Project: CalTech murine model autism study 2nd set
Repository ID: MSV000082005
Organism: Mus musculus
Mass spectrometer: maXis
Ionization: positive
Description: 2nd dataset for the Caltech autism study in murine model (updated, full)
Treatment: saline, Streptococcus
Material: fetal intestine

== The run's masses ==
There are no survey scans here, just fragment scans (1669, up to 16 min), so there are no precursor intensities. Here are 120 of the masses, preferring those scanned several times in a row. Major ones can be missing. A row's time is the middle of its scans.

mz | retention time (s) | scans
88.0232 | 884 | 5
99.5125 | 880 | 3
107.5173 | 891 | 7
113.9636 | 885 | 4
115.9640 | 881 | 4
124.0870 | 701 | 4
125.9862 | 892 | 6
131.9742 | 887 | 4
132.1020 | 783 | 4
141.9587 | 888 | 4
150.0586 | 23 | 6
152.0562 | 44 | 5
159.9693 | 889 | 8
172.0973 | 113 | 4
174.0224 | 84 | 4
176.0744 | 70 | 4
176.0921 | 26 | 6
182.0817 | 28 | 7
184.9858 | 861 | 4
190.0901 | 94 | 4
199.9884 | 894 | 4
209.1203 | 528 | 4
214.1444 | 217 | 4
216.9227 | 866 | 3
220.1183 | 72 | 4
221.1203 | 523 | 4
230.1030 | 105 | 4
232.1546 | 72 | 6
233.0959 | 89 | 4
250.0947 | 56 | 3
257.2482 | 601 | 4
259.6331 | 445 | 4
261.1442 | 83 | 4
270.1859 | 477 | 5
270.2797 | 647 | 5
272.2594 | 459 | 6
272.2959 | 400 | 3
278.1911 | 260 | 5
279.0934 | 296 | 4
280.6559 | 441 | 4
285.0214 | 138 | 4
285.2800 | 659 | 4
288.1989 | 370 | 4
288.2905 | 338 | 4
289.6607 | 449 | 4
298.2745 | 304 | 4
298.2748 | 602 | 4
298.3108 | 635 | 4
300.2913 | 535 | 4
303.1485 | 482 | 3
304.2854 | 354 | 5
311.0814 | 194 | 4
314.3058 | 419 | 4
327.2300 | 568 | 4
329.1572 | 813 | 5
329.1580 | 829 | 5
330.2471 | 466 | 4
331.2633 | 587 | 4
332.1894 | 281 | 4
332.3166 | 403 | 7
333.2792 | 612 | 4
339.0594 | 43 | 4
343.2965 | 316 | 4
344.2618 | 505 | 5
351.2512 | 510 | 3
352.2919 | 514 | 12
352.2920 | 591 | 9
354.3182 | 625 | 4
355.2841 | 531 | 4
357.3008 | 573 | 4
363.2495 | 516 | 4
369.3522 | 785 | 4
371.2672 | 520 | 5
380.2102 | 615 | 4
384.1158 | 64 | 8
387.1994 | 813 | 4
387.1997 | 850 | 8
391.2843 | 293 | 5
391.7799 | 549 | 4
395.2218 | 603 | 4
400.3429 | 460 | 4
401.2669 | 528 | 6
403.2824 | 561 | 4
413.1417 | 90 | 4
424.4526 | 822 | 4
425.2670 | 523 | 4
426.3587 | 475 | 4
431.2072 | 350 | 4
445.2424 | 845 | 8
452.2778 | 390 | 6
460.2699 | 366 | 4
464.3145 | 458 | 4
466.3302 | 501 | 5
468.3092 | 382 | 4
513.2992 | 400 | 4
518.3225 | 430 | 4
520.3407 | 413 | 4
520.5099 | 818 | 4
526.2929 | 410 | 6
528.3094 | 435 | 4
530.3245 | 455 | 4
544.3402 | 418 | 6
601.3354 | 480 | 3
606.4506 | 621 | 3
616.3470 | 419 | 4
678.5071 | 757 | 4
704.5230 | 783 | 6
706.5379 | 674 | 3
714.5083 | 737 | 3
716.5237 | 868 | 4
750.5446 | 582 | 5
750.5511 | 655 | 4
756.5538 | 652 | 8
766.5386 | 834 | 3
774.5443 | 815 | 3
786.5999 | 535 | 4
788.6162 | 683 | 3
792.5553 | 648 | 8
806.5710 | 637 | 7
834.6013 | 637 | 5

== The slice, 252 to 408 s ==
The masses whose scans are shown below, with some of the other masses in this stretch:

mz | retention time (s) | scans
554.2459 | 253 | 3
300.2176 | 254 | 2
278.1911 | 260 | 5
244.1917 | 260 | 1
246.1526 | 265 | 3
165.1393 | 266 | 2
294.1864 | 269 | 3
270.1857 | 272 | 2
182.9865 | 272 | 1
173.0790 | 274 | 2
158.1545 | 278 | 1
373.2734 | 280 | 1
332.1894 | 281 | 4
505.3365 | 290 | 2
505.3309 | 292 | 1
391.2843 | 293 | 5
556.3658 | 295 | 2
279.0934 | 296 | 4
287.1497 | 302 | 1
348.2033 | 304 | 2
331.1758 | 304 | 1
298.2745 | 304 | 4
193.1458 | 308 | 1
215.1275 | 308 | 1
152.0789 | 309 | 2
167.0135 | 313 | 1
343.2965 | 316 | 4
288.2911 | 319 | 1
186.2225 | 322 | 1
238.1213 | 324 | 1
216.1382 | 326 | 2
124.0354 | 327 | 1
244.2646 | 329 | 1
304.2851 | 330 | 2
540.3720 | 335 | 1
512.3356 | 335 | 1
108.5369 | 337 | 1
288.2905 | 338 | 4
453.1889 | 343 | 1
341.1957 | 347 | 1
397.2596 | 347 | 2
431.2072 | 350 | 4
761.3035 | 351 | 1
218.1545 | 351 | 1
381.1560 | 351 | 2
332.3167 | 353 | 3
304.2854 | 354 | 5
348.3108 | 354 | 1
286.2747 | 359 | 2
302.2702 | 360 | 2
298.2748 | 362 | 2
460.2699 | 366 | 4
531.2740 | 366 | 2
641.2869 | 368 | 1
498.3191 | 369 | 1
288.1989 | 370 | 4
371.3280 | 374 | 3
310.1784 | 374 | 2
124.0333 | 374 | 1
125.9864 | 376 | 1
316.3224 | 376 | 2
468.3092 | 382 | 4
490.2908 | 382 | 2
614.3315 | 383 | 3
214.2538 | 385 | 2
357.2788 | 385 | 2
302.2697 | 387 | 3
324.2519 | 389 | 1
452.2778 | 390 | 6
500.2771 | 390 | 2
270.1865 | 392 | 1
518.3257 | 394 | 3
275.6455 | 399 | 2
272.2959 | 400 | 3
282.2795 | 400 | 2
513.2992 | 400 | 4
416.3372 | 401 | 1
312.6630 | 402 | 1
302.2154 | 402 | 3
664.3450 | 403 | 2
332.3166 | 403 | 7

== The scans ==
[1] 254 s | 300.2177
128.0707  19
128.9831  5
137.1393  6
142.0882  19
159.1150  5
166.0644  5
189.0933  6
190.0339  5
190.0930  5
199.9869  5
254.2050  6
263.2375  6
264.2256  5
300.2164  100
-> Best ion formula, uncertain: C16H30NO4+.

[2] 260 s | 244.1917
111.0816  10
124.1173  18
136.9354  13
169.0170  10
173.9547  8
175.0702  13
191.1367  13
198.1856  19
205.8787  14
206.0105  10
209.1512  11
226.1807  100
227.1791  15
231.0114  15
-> Best ion formula, uncertain: C13H26NO3+.

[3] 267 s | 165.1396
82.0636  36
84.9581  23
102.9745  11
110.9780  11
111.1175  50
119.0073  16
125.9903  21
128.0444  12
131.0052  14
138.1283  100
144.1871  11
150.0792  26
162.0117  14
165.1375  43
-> The ion is C10H17N2+. This scan alone may not settle the call. Some main peaks are unassigned, so the spectrum may be mixed.

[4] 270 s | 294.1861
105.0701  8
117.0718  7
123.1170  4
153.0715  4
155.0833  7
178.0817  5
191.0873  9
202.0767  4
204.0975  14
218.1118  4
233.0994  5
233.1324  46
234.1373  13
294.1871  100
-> Best ion formula, uncertain: C20H24NO+.

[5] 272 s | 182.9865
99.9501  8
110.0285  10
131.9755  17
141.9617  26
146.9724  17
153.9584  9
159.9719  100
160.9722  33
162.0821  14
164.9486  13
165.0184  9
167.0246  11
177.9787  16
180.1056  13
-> Reads as inorganic or metal-containing ion. Estimated probability 0.80.

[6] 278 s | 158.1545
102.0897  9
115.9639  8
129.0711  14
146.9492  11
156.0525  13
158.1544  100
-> Best ion formula, uncertain: C9H20NO+. This scan alone may not settle the call.

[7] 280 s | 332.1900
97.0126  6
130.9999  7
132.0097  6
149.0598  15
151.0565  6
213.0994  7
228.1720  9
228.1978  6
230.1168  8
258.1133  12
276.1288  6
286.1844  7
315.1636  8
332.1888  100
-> Mass differences fit NH3 to 315.1636, CH2O2 to 286.1844.

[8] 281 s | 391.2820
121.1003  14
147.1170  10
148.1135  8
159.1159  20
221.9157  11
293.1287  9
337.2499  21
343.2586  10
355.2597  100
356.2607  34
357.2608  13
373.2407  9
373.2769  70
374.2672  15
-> Best ion formula, uncertain: C22H40NaO4+.

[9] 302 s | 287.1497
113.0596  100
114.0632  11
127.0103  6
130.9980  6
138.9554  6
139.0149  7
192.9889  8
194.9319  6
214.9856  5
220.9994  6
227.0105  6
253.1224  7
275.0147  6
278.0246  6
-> Best ion formula, uncertain: C14H23O6+. Estimated probability 0.56.
Possible structures for C14H22O6 [M+H]+ (probability):
  C=C(C)C(=O)OCCOCCOCCOC(=O)C(=C)C (0.39)
  not listed (0.61)
Annotated peaks:
  113.0596: C6H9O2+
  130.9980: C4H3O5+

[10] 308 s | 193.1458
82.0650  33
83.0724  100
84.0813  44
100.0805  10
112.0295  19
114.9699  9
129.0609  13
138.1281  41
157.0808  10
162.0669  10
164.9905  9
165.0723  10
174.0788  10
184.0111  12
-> Low-mass fragments fit 138.1281 C9H16N+, 84.0813 C5H10N+, 82.0650 C5H8N+. Possible markers: 84.0813 (lysine or pipecolate immonium).

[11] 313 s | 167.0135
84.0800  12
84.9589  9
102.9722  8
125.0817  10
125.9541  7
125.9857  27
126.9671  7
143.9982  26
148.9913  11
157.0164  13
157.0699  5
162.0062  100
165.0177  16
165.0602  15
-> Reads as calcium adduct ion (CaC5H7N2O2+). This scan alone may not settle the call. Estimated probability 0.84.

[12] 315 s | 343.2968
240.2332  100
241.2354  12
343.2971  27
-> Best ion formula, uncertain: C19H39N2O3+. Estimated probability 0.84. Class: Carboxylic acids and derivatives.
Annotated peaks:
  240.2332: C15H30NO+
  343.2971: precursor

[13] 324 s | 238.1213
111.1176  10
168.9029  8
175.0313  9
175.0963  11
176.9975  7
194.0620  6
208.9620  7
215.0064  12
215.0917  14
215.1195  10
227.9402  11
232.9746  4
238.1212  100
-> Best ion formula, uncertain: C14H17NNaO+. This ion alone may not settle the call.

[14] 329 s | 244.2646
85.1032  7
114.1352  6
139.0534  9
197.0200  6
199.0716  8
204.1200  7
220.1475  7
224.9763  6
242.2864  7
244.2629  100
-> Best ion formula, uncertain: C15H34NO+. This scan alone may not settle the call.

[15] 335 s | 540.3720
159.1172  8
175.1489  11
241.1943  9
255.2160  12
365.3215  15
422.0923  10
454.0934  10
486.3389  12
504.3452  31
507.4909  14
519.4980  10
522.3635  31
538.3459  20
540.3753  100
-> Best ion formula, uncertain: C30H54NO5S+.

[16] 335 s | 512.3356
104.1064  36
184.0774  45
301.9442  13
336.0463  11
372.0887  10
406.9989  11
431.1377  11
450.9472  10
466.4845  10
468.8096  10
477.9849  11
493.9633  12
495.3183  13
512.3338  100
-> Best ion formula, uncertain: C24H51NO8P+.

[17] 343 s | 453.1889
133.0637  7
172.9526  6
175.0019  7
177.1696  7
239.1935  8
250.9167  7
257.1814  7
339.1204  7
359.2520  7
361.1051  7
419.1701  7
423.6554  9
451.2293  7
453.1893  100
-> The ion is C24H30NaO7+. This ion alone may not settle the call.

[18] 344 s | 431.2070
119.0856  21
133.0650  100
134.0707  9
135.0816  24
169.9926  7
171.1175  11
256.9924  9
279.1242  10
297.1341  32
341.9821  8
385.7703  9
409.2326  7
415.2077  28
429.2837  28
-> The ion is C24H31O7+. Estimated probability 0.95.
Annotated peaks:
  119.0856: C9H11+
  133.0650: C9H9O+
  171.1175: C13H15+
  297.1341: C15H21O6+

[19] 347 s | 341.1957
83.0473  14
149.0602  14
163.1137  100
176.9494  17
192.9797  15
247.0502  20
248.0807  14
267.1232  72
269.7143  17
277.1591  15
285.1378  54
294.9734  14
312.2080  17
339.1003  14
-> Not annotated.

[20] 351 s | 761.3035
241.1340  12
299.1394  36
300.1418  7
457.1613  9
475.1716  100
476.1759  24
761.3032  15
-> C39H45N4O12+; most likely C39H44N4O12 as [M+H]+. No structure assigned. Estimated probability 0.88. Class: Tetrapyrroles and derivatives.
Possible structures for C39H44N4O12 [M+H]+ (probability):
  Bilirubin glucuronide, C=CC1=C(C)C(=Cc2[nH]c(Cc3[nH]c(C=C4NC(=O)C(C)=C4C=C)c(C)c3CCC(=O)O)c(CCC(=O)OC3OC(C(=O)O)C(O)C(O)C3O)c2C)NC1=O (0.22)
  mono(glucosyluronic acid)bilirubin, C=CC1=C(C)C(=Cc2[nH]c(Cc3[nH]c(C=C4NC(=O)C(C)=C4C=C)c(C)c3CCC(=O)OC3OC(C(=O)O)C(O)C(O)C3O)c(CCC(=O)O)c2C)NC1=O (0.13)
  C=CC1=C(C)C(=Cc2[nH]c(Cc3[nH]c(C=C4NC(=O)C(C)=C4C=C)c(C)c3CCC(=O)O)c(CCC(=O)OC3C(O)OC(C(=O)O)C(O)C3O)c2C)NC1=O (0.12)
  C=CC1=C(C)C(=Cc2[nH]c(Cc3[nH]c(C=C4NC(=O)C(C)=C4C=C)c(C)c3CCC(=O)OC3C(O)C(O)OC(C(=O)O)C3O)c(CCC(=O)O)c2C)NC1=O (0.04)
  C=CC1=C(C)C(=Cc2[nH]c(Cc3[nH]c(C=C4NC(=O)C(C)=C4C=C)c(C)c3CCC(=O)O)c(CCC(=O)OC3C(O)C(O)OC(C(=O)O)C3O)c2C)NC1=O (0.03)
  not listed (0.46)
Annotated peaks:
  241.1340: C15H17N2O+
  299.1394: C17H19N2O3+
  457.1613: C23H25N2O8+
  475.1716: C23H27N2O9+
  761.3032: precursor

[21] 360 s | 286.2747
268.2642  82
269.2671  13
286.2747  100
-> C17H36NO2+; most likely C17H35NO2 as [M+H]+. No structure assigned. This scan alone may not settle the call. Estimated probability 0.73.
Annotated peaks:
  268.2642: C17H34NO+ (loss of H2O)
  286.2747: precursor

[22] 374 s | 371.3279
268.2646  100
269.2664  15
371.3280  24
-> Formula candidates: C21H43N2O3+ 0.11.

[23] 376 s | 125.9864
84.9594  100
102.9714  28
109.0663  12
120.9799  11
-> Reads as calcium adduct ion (CaC3H4NO2+). Estimated probability 0.65.

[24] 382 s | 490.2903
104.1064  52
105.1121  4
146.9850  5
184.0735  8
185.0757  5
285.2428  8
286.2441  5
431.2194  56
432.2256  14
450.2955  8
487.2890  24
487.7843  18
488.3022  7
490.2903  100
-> A weak lead: LPC 14:0, C22H46NO7P, [M+Na]+.

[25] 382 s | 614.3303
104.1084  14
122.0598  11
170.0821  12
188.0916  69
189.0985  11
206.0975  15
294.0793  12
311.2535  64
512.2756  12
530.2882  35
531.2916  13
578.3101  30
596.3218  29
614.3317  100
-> Mass differences fit 2 H2O to 578.3101.

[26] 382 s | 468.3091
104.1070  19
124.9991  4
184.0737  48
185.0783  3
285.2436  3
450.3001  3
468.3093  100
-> Appears at about the same time as scan 24, and together they fit one molecule, C22H46NO7P, as [M+Na]+ there and [M+H]+ here. [M+H]+ of LPC 14:0, C22H46NO7P (rule-based lipid annotation).
Annotated peaks:
  104.1070: C5H14NO+
  124.9991: C2H6O4P+
  184.0737: C5H15NO4P+
  285.2436: C17H33O3+
  450.3001: C22H45NO6P+ (loss of H2O)
  468.3093: precursor

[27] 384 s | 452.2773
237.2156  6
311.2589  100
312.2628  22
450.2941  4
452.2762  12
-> LPE 16:1, C21H42NO7P, [M+H]+; lysophosphatidylethanolamine by its class-specific fragments.
Annotated peaks:
  311.2589: C19H35O3+
  452.2762: precursor

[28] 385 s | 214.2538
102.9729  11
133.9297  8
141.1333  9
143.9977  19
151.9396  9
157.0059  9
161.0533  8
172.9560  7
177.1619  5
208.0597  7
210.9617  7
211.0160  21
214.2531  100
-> Best ion formula, uncertain: C14H32N+. This scan alone may not settle the call.

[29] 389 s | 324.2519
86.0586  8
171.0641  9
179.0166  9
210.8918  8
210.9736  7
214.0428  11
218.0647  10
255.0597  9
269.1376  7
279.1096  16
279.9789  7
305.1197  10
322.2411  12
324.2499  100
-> The ion is C17H35NNaO3+. This ion alone may not settle the call.

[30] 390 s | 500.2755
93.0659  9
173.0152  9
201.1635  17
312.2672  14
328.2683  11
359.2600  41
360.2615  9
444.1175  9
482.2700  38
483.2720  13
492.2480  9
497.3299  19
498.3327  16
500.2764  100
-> Fragments are those of a lysophosphatidylethanolamine. Mass fits LPE 20:5, C25H42NO7P, as [M+H]+. The chain is known only by its carbons and double bonds.
Annotated peaks:
  201.1635: C15H21+
  500.2764: precursor

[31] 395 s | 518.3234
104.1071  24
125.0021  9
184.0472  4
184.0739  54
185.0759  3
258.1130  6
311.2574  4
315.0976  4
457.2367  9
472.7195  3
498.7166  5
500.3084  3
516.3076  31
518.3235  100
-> Fragments are those of a lysophosphatidylcholine. Mass fits LPC 18:3, C26H48NO7P, as [M+H]+.
Annotated peaks:
  104.1071: C5H14NO+
  184.0739: C5H15NO4P+
  258.1130: C15H16NO3+
  311.2574: C19H35O3+
  518.3235: precursor

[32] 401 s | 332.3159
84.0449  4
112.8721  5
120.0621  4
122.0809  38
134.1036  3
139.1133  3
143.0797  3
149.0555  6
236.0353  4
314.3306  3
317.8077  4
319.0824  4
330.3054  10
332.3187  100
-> Low-mass fragments fit 122.0809 C4H12NO3+, 84.0449 C4H6NO+.

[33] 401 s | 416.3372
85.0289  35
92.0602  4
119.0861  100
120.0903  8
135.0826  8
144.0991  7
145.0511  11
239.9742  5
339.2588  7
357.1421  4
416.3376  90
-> Formula candidates: C23H46NO5+ 0.17. Low-mass fragments fit 145.0511 C7H5N4+, 119.0861 C9H11+, 85.0289 C4H5O2+.

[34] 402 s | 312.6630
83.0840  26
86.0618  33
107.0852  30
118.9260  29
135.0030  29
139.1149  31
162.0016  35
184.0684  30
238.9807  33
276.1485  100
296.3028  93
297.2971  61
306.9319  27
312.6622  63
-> Low-mass fragments fit 107.0852 C8H11+.

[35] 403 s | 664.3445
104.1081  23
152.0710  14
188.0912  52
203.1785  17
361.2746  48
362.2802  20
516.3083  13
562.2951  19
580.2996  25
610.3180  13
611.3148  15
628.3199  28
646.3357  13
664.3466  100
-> Mass differences fit H2O to 646.3357. Low-mass fragments fit 152.0710 C8H10NO2+.

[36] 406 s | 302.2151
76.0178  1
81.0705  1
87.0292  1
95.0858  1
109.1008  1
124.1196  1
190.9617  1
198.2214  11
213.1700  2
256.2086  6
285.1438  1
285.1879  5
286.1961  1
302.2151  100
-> Tentatively 2-dodecyl-1,3-thiazolidine-4-carboxylic acid, CCCCCCCCCCCCC1NC(C(=O)O)CS1 or a related isomer (C16H31NO2S, [M+H]+). Estimated probability 0.52. Class: Carboxylic acids and derivatives.
Possible structures for C16H31NO2S [M+H]+ (probability):
  2-dodecyl-1,3-thiazolidine-4-carboxylic acid, CCCCCCCCCCCCC1NC(C(=O)O)CS1 (0.29)
  not listed (0.71)
Annotated peaks:
  81.0705: C6H9+
  95.0858: C7H11+
  109.1008: C8H13+
  198.2214: C13H28N+
  256.2086: C15H30NS+ (loss of CH2O2)
  285.1879: C16H29O2S+ (loss of NH3)
  302.2151: precursor

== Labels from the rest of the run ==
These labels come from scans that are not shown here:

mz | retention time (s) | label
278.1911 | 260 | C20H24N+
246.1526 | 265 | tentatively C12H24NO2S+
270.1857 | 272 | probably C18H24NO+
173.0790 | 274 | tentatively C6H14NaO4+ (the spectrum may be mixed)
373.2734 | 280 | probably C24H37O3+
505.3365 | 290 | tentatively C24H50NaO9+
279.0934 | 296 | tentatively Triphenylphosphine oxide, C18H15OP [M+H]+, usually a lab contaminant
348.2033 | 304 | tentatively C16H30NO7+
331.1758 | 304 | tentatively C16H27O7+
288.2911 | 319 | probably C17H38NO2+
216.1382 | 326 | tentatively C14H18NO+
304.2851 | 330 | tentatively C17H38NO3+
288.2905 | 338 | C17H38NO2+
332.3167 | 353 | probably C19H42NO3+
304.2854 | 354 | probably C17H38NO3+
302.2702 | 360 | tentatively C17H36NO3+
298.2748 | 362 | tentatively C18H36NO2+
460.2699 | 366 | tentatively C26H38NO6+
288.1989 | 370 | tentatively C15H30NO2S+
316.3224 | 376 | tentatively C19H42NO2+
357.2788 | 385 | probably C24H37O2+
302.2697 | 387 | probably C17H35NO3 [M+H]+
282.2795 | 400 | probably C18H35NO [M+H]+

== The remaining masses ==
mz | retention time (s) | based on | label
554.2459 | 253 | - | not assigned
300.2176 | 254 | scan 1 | tentatively C16H30NO4+
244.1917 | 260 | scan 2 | tentatively C13H26NO3+
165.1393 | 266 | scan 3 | probably C10H17N2+ (the spectrum may be mixed)
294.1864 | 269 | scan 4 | tentatively C20H24NO+
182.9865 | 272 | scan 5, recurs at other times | probably an inorganic or metal-containing ion (perhaps background, or a peak's tail)
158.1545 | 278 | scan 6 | tentatively C9H20NO+
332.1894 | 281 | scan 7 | not assigned
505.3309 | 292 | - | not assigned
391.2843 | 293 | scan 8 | tentatively C22H40NaO4+
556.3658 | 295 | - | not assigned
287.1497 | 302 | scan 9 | tentatively C14H23O6+
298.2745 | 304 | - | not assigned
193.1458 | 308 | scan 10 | not assigned
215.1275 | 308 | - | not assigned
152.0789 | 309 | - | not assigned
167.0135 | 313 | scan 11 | probably a calcium adduct ion
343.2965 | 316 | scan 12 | tentatively C19H39N2O3+
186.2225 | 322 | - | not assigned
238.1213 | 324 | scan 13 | tentatively C14H17NNaO+
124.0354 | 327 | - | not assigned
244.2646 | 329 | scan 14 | tentatively C15H34NO+
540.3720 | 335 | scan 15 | tentatively C30H54NO5S+
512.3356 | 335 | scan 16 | tentatively C24H51NO8P+
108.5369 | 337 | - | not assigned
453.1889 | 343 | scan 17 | probably C24H30NaO7+
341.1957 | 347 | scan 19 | not assigned
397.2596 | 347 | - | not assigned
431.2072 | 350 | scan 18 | C24H31O7+
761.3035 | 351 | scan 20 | probably C39H44N4O12 [M+H]+
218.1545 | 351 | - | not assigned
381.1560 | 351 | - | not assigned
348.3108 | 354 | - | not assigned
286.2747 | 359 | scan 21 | probably C17H35NO2 [M+H]+
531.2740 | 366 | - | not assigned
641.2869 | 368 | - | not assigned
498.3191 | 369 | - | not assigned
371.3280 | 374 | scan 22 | not assigned
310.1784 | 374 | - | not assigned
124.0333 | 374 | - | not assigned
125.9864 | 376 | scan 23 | probably a calcium adduct ion
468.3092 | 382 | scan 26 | LPC 14:0, C22H46NO7P [M+H]+
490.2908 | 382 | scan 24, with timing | probably [M+Na]+ of the molecule that gives 468.3092 (LPC 14:0)
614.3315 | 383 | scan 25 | not assigned
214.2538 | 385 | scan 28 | tentatively C14H32N+
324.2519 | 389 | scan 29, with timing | probably [M+Na]+ of the molecule that gives 302.2697 (C17H35NO3)
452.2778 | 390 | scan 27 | LPE 16:1, C21H42NO7P [M+H]+
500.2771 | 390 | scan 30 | LPE 20:5, C25H42NO7P [M+H]+
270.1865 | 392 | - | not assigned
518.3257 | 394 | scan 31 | LPC 18:3, C26H48NO7P [M+H]+
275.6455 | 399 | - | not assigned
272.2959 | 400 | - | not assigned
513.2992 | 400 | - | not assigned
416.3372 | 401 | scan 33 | not assigned
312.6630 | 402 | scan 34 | not assigned
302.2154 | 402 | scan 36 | tentatively 2-dodecyl-1,3-thiazolidine-4-carboxylic acid or an isomer, C16H31NO2S [M+H]+
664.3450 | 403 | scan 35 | not assigned
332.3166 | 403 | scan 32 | not assigned

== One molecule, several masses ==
- At 382 s, 2 masses probably come from one molecule, LPC 14:0 (C22H46NO7P): 468.3092 [M+H]+ and 490.2908 [M+Na]+.
- At 387 s, 2 masses probably come from one molecule, C17H35NO3: 302.2697 [M+H]+ and 324.2519 [M+Na]+.